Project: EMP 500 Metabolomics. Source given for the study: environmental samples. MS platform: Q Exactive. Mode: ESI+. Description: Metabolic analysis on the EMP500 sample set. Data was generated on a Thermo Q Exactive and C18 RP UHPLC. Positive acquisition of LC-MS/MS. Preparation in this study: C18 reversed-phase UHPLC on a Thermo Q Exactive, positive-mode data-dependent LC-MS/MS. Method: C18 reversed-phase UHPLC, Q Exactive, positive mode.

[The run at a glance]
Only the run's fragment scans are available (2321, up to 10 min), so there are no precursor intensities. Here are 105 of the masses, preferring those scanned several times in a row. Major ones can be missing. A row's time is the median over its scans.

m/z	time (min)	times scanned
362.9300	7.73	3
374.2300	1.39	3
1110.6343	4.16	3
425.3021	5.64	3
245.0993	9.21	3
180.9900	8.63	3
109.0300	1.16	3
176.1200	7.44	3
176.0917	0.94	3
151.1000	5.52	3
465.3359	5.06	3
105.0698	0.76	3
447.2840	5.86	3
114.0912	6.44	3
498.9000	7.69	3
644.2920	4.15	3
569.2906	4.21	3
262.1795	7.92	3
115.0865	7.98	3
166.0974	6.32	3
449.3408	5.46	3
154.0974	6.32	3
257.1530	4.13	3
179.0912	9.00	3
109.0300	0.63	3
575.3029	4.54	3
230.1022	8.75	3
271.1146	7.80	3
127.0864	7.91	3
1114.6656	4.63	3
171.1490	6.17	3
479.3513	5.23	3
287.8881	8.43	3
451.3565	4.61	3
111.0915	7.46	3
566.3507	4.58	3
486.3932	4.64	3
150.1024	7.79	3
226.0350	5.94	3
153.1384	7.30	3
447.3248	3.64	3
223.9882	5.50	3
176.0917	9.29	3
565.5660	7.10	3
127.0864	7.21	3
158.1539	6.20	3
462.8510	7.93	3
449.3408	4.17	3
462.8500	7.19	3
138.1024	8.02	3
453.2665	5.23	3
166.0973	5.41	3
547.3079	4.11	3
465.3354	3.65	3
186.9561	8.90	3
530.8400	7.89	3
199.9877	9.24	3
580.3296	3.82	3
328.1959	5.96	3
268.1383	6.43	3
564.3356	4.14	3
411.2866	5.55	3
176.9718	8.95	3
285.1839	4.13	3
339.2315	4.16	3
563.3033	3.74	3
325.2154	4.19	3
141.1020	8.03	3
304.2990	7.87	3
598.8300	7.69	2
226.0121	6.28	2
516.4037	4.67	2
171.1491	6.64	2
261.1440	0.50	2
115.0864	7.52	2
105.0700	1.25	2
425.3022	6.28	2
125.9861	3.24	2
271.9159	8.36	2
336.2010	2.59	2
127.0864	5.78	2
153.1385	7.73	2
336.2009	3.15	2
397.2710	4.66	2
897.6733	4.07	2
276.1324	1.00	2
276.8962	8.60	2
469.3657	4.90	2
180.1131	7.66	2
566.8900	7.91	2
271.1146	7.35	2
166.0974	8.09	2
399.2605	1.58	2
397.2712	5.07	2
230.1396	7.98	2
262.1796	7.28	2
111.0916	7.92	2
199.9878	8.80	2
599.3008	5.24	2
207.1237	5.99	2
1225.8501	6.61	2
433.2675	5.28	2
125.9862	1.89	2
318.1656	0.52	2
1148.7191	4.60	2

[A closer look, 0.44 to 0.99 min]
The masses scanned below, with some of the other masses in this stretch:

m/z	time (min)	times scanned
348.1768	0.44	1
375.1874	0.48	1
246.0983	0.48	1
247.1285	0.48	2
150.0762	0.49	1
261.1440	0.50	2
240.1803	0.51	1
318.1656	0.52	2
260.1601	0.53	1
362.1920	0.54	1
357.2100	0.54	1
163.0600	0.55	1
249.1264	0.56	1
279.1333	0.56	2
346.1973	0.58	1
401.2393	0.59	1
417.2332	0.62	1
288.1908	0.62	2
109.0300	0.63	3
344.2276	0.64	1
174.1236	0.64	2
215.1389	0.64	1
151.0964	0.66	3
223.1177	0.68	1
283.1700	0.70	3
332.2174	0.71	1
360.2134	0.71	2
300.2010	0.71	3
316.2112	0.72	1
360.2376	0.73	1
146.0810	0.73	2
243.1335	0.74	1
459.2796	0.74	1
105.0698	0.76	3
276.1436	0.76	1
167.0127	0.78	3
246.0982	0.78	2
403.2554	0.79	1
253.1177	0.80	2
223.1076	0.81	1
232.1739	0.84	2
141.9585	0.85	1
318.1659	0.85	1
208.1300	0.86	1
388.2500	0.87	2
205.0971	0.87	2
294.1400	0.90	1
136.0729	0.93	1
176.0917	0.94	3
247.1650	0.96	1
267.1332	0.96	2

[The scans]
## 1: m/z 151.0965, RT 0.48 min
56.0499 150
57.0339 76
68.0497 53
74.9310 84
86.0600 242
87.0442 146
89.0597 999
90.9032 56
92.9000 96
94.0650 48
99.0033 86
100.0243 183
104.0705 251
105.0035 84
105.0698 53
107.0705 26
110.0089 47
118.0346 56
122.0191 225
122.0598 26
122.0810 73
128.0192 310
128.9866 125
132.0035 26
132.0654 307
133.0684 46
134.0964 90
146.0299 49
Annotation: C6H15O4+; most likely C6H14O4 as [M+H]+. No structure assigned.

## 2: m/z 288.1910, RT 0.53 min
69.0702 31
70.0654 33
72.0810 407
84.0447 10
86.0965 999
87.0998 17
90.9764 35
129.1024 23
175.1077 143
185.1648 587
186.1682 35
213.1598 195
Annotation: C13H26N3O4+; most likely C13H25N3O4 as [M+H]+. No structure assigned. Estimated probability 1.00.
Chance of each structure for C13H25N3O4 [M+H]+:
- Ile-Val-Gly, CCC(C)C(N)C(=O)NC(C(=O)NCC(=O)O)C(C)C 43%
- Val-Ile-Gly, CCC(C)C(NC(=O)C(N)C(C)C)C(=O)NCC(=O)O 4%
- none of these 53%
Assigned peaks:
- 72.0810 = C4H10N+
- 86.0965 = C5H12N+
- 175.1077 = C7H15N2O3+ (C6H11NO lost)
- 185.1648 = C10H21N2O+ (C3H5NO3 lost)
- 213.1598 = C11H21N2O2+ (C2H5NO2 lost)

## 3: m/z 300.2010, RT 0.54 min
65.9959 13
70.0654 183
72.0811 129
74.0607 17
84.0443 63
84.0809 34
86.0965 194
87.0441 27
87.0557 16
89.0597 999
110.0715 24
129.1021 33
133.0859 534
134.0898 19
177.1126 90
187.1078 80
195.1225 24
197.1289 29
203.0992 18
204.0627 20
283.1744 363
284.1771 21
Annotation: C12H26O7, seen as [M+NH4]+; assigned to Hexaethylene glycol, OCCOCCOCCOCCOCCOCCO. Estimated probability 0.95.
Chance of each structure for C12H26O7 [M+NH4]+:
- Hexaethylene glycol, OCCOCCOCCOCCOCCOCCO 95%
- none of these 5%
Assigned peaks:
- 89.0597 = C4H9O2+ (*CCOCCO)
- 133.0859 = C6H13O3+ (*CCOCCOCCO)
- 283.1744 = C12H27O7+ (NH3 lost)

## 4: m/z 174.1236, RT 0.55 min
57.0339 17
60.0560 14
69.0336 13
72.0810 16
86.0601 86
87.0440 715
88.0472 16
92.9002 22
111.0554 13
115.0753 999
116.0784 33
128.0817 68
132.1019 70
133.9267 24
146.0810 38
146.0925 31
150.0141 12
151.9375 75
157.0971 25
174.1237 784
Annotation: C7H16N3O2+; most likely C7H15N3O2 as [M+H]+. No structure assigned. Estimated probability 0.99.
Chance of each structure for C7H15N3O2 [M+H]+:
- ethyl 4-(diaminomethylideneamino)butanoate, CCOC(=O)CCCNC(=N)N (in silico) 17%
- none of these 83%
Assigned peaks:
- 86.0601 = C4H8NO+ (C3H8N2O lost)
- 87.0440 = C4H7O2+ (C3H9N3 lost)
- 115.0753 = C6H11O2+ (CH5N3 lost)
- 128.0817 = C5H10N3O+ (C2H6O lost)
- 132.1019 = C6H14NO2+ (CH2N2 lost)
- 174.1237 = C7H16N3O2+ (precursor)

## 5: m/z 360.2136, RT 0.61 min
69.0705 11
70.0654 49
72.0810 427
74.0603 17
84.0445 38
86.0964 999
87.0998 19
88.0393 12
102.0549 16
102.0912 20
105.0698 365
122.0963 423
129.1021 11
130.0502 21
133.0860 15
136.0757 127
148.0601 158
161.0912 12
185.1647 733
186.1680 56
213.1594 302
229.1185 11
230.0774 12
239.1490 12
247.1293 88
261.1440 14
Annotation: C16H30N3O6+; most likely C16H29N3O6 as [M+H]+. No structure assigned. Estimated probability 0.94.
Chance of each structure for C16H29N3O6 [M+H]+:
- Ile-Val-Glu, CCC(C)C(N)C(=O)NC(C(=O)NC(CCC(=O)O)C(=O)O)C(C)C 48%
- Leu-Val-Glu, CC(C)CC(N)C(=O)NC(C(=O)NC(CCC(=O)O)C(=O)O)C(C)C 6%
- Val-Ile-Glu, CCC(C)C(NC(=O)C(N)C(C)C)C(=O)NC(CCC(=O)O)C(=O)O 4%
- none of these 42%
Assigned peaks:
- 70.0654 = C4H8N+
- 72.0810 = C4H10N+
- 86.0964 = C5H12N+
- 105.0698 = C8H9+
- 122.0963 = C8H12N+
- 136.0757 = C8H10NO+
- 148.0601 = C5H10NO4+
- 185.1647 = C10H21N2O+ (C6H9NO5 lost)
- 213.1594 = C11H21N2O2+ (C5H9NO4 lost)
- 247.1293 = C10H19N2O5+ (C6H11NO lost)

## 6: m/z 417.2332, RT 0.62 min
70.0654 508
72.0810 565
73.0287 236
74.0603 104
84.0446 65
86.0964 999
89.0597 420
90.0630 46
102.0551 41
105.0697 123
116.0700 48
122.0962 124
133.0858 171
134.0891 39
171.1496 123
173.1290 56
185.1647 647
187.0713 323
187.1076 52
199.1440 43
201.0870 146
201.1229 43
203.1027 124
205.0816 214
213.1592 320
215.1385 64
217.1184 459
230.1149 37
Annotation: C18H33N4O7+; most likely C18H32N4O7 as [M+H]+. No structure assigned. Estimated probability 0.94. Class: Polypeptides.
Assigned peaks:
- 70.0654 = C4H8N+
- 72.0810 = C4H10N+
- 73.0287 = C3H5O2+
- 74.0603 = C3H8NO+
- 84.0446 = C4H6NO+
- 86.0964 = C5H12N+
- 89.0597 = C4H9O2+
- 102.0551 = C4H8NO2+
- 105.0697 = C8H9+
- 116.0700 = C5H10NO2+
- 122.0962 = C8H12N+
- 133.0858 = C6H13O3+
- 171.1496 = C9H19N2O+
- 173.1290 = C8H17N2O2+
- 185.1647 = C10H21N2O+
- 187.0713 = C7H11N2O4+
- 187.1076 = C8H15N2O3+
- 199.1440 = C10H19N2O2+
- 201.0870 = C8H13N2O4+
- 201.1229 = C9H17N2O3+
- 203.1027 = C8H15N2O4+
- 205.0816 = C7H13N2O5+
- 213.1592 = C11H21N2O2+
- 215.1385 = C10H19N2O3+
- 217.1184 = C9H17N2O4+

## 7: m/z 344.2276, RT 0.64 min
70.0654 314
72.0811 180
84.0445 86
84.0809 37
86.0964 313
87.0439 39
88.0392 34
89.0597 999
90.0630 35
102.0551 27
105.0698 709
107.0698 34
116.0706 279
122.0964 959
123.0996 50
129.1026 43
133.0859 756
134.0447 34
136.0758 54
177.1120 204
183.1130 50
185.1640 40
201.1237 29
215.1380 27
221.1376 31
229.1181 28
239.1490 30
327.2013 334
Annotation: Ion formula probably C14H34NO8+. Estimated probability 0.67.
Assigned peaks:
- 89.0597 = C4H9O2+
- 105.0698 = C8H9+
- 133.0859 = C6H13O3+
- 177.1120 = C8H17O4+
- 327.2013 = C14H31O8+ (NH3 lost)

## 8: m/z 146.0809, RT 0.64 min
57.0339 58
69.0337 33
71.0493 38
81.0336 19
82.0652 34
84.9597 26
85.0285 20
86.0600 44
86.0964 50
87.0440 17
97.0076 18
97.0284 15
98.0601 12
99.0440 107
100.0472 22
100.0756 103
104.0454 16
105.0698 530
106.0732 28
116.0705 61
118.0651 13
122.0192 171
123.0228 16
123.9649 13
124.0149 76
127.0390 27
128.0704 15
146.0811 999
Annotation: Ion formula probably C6H12NO3+.

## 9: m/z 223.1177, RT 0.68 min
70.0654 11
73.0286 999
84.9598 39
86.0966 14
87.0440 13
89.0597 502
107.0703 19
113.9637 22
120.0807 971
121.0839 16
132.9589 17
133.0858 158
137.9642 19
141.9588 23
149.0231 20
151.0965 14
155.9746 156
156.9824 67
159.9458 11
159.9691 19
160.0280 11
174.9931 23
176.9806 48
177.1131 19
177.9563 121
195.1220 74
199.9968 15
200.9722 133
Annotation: Fragments with one fitting formula: 133.0858 C6H13O3+, 120.0807 C8H10N+, 89.0597 C4H9O2+, 73.0286 C3H5O2+. Often a marker: 133.0858 (polyethylene glycol unit), 120.0807 (phenylalanine immonium), 89.0597 (polyethylene glycol unit); isomers are possible. No confident formula. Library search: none.

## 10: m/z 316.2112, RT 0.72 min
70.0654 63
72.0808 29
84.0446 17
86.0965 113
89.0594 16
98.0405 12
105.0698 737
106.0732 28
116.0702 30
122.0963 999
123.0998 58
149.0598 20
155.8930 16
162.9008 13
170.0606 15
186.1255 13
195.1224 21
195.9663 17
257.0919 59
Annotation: Tentatively COC(=O)CCC(=O)OCCN1C(C)(C)CC(O)CC1(C)C (C16H29NO5, [M+H]+). A better scan would help confirm this. Estimated probability 0.52.
Chance of each structure for C16H29NO5 [M+H]+:
- COC(=O)CCC(=O)OCCN1C(C)(C)CC(O)CC1(C)C 52%
- C=C(CC(=O)OC)OOCCN1C(C)(C)CC(O)CC1(C)C 3%
- none of these 45%
Assigned peaks:
- 70.0654 = C4H8N+
- 86.0965 = C5H12N+
- 105.0698 = C8H9+
- 122.0963 = C8H12N+ (C8H18O5 lost)

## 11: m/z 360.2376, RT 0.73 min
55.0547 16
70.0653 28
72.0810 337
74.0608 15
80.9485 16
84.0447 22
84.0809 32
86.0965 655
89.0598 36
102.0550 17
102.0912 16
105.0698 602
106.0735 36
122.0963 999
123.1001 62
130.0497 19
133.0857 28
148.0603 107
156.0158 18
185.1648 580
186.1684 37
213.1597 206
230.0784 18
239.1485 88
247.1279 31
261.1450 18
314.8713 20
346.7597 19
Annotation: Ion formula probably C18H34NO6+. Estimated probability 0.78.
Assigned peaks:
- 105.0698 = C8H9+
- 239.1485 = C10H23O6+ (C8H11N lost)

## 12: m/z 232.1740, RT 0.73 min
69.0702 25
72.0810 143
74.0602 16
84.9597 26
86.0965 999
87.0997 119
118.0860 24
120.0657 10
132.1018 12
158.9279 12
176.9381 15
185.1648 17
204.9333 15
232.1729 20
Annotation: [M+H]+ of C11H22N2O3; a weak lead is H-Ile-Val-OH, CCC(C)C(N)C(=O)NC(C(=O)O)C(C)C or something close to it. What was isolated is the M+1 isotope of that ion. Estimated probability 0.52.

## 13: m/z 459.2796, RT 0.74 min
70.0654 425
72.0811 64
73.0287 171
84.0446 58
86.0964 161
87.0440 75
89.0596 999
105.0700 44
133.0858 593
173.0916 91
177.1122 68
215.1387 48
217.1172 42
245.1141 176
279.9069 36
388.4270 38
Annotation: Fragments with one fitting formula: 173.0916 C7H13N2O3+, 89.0596 C4H9O2+, 87.0440 C4H7O2+, 86.0964 C5H12N+, 84.0446 C4H6NO+, 73.0287 C3H5O2+, 72.0811 C4H10N+, 70.0654 C4H8N+. Often a marker: 89.0596 (polyethylene glycol unit), 86.0964 (leucine or isoleucine immonium), 70.0654 (proline immonium); isomers are possible. No confident formula. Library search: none.

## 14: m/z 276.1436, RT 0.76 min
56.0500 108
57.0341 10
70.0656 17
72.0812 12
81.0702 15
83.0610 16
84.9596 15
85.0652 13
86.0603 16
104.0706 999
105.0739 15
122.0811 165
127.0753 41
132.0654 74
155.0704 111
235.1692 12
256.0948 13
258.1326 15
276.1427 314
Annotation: Ion formula probably C12H22NO6+. Estimated probability 0.78.
Assigned peaks:
- 56.0500 = C3H6N+
- 104.0706 = C4H10NO2+ (C8H12O4 lost)
- 122.0811 = C4H12NO3+ (C8H10O3 lost)
- 127.0753 = C7H11O2+ (C5H11NO4 lost)
- 132.0654 = C5H10NO3+ (C7H12O3 lost)
- 155.0704 = C8H11O3+ (C4H11NO3 lost)
- 276.1427 = C12H22NO6+ (precursor)

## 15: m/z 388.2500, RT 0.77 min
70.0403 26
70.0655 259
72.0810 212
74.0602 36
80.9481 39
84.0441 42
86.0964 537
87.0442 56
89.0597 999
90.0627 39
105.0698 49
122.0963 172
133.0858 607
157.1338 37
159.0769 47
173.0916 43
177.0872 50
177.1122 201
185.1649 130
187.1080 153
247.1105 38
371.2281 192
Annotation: Fragments with one fitting formula: 133.0858 C6H13O3+, 122.0963 C8H12N+, 89.0597 C4H9O2+, 87.0442 C4H7O2+, 86.0964 C5H12N+, 72.0810 C4H10N+, 70.0655 C4H8N+. Often a marker: 133.0858 (polyethylene glycol unit), 89.0597 (polyethylene glycol unit), 86.0964 (leucine or isoleucine immonium); isomers are possible. Candidate ion formulas, none certain: C20H38NO4S+, score 0.29. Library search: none.

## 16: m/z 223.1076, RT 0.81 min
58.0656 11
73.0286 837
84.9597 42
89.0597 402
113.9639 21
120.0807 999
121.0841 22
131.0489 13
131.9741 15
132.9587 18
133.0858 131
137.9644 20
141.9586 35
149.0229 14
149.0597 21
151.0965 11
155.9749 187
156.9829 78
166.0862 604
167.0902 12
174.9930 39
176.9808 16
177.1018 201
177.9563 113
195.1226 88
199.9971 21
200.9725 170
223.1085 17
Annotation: [M+H]+ of C11H14N2O3; probably Glycyl-phenylalanine, NCC(=O)NC(Cc1ccccc1)C(=O)O or a near isomer. Estimated probability 0.83.
Assigned peaks:
- 73.0286 = C3H5O2+ (C8H10N2O lost)
- 120.0807 = C8H10N+ (C3H5NO3 lost)
- 166.0862 = C9H12NO2+ (C2H3NO lost)
- 177.1018 = C10H13N2O+ (CH2O2 lost)
- 223.1085 = C11H15N2O3+ (precursor)

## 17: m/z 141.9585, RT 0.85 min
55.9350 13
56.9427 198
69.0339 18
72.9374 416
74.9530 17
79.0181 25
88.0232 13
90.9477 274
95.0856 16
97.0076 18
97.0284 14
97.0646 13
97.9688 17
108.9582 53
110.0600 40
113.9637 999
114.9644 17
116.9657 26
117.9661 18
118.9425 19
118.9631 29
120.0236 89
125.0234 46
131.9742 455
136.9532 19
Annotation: Likely inorganic or metal-containing ion. Estimated probability 0.80.

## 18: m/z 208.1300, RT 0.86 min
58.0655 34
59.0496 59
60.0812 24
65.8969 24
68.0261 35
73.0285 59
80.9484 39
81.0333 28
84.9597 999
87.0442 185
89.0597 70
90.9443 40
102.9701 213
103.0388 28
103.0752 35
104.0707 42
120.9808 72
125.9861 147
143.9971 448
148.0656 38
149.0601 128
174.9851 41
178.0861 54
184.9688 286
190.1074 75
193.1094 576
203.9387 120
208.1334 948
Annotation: Ion formula probably C12H18NO2+. Much of the strong signal is not assigned to this ion.

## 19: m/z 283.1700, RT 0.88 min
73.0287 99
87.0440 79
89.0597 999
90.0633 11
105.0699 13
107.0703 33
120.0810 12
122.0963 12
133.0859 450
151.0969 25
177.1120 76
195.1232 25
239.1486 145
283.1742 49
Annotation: Fragments with one fitting formula: 133.0859 C6H13O3+, 89.0597 C4H9O2+, 87.0440 C4H7O2+, 73.0287 C3H5O2+. Often a marker: 133.0859 (polyethylene glycol unit), 89.0597 (polyethylene glycol unit); isomers are possible. No confident formula. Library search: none.

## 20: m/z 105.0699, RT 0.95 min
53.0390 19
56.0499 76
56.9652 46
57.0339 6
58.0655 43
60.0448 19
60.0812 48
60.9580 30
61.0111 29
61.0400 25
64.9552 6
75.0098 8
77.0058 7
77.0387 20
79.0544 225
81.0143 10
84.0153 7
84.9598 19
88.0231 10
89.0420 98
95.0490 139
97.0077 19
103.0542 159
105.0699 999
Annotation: The ion is C8H9+. May be an in-source fragment.

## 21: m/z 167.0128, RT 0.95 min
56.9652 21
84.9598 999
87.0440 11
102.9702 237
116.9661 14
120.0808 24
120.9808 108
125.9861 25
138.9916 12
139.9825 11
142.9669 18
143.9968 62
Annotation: Likely inorganic or metal-containing ion. Estimated probability 0.80.

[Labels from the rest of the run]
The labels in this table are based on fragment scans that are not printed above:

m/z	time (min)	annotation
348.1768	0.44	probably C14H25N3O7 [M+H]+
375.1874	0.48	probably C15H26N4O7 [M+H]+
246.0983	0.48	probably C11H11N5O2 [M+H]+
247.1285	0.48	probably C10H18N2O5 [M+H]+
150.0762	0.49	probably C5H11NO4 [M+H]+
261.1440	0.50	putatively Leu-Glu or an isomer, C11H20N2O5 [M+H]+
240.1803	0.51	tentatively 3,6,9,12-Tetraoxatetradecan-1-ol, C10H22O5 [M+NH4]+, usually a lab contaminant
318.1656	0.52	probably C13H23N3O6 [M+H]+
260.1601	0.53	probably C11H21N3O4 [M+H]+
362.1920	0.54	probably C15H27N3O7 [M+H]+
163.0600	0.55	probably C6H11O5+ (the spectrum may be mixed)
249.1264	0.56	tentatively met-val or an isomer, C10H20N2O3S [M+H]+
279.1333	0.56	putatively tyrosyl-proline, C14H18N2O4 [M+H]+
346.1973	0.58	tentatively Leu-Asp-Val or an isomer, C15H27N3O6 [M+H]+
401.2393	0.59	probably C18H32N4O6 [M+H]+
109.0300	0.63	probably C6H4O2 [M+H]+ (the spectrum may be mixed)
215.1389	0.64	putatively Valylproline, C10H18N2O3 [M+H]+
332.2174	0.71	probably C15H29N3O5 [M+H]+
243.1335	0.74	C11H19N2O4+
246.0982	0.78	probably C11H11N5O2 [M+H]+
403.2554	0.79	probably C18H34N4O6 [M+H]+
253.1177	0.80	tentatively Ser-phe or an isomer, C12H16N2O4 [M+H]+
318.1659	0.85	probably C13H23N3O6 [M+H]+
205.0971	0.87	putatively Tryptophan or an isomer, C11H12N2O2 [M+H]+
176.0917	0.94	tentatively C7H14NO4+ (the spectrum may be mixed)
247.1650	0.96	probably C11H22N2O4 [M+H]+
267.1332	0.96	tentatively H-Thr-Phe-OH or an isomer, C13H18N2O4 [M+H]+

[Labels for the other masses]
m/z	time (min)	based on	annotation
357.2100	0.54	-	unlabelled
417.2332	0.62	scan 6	probably C18H32N4O7 [M+H]+
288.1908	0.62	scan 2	probably C13H25N3O4 [M+H]+
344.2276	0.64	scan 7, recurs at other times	tentatively C14H34NO8+ (perhaps background, or a peak's tail)
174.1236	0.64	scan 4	probably C7H15N3O2 [M+H]+
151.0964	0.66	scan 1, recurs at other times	probably C6H14O4 [M+H]+ (perhaps background, or a peak's tail)
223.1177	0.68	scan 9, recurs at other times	unlabelled (perhaps background, or a peak's tail)
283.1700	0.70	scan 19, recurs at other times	unlabelled (perhaps background, or a peak's tail)
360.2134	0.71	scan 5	probably C16H29N3O6 [M+H]+
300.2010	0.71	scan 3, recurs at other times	Hexaethylene glycol, C12H26O7 [M+NH4]+, usually a lab contaminant (perhaps background, or a peak's tail)
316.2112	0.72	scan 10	tentatively COC(=O)CCC(=O)OCCN1C(C)(C)CC(O)CC1(C)C, C16H29NO5 [M+H]+, usually a lab contaminant
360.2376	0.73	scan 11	tentatively C18H34NO6+
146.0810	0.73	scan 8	tentatively C6H12NO3+
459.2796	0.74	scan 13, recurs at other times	unlabelled (perhaps background, or a peak's tail)
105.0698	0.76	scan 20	probably C8H9+
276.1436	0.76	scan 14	tentatively C12H22NO6+
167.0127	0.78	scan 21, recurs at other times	probably an inorganic or metal-containing ion (perhaps background, or a peak's tail)
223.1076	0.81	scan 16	likely Glycyl-phenylalanine or an isomer, C11H14N2O3 [M+H]+
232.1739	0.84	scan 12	perhaps an isotope peak of C11H23N2O3+
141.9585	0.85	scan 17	probably an inorganic or metal-containing ion
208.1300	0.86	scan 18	tentatively C12H18NO2+ (the spectrum may be mixed)
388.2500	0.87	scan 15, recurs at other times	unlabelled (perhaps background, or a peak's tail)
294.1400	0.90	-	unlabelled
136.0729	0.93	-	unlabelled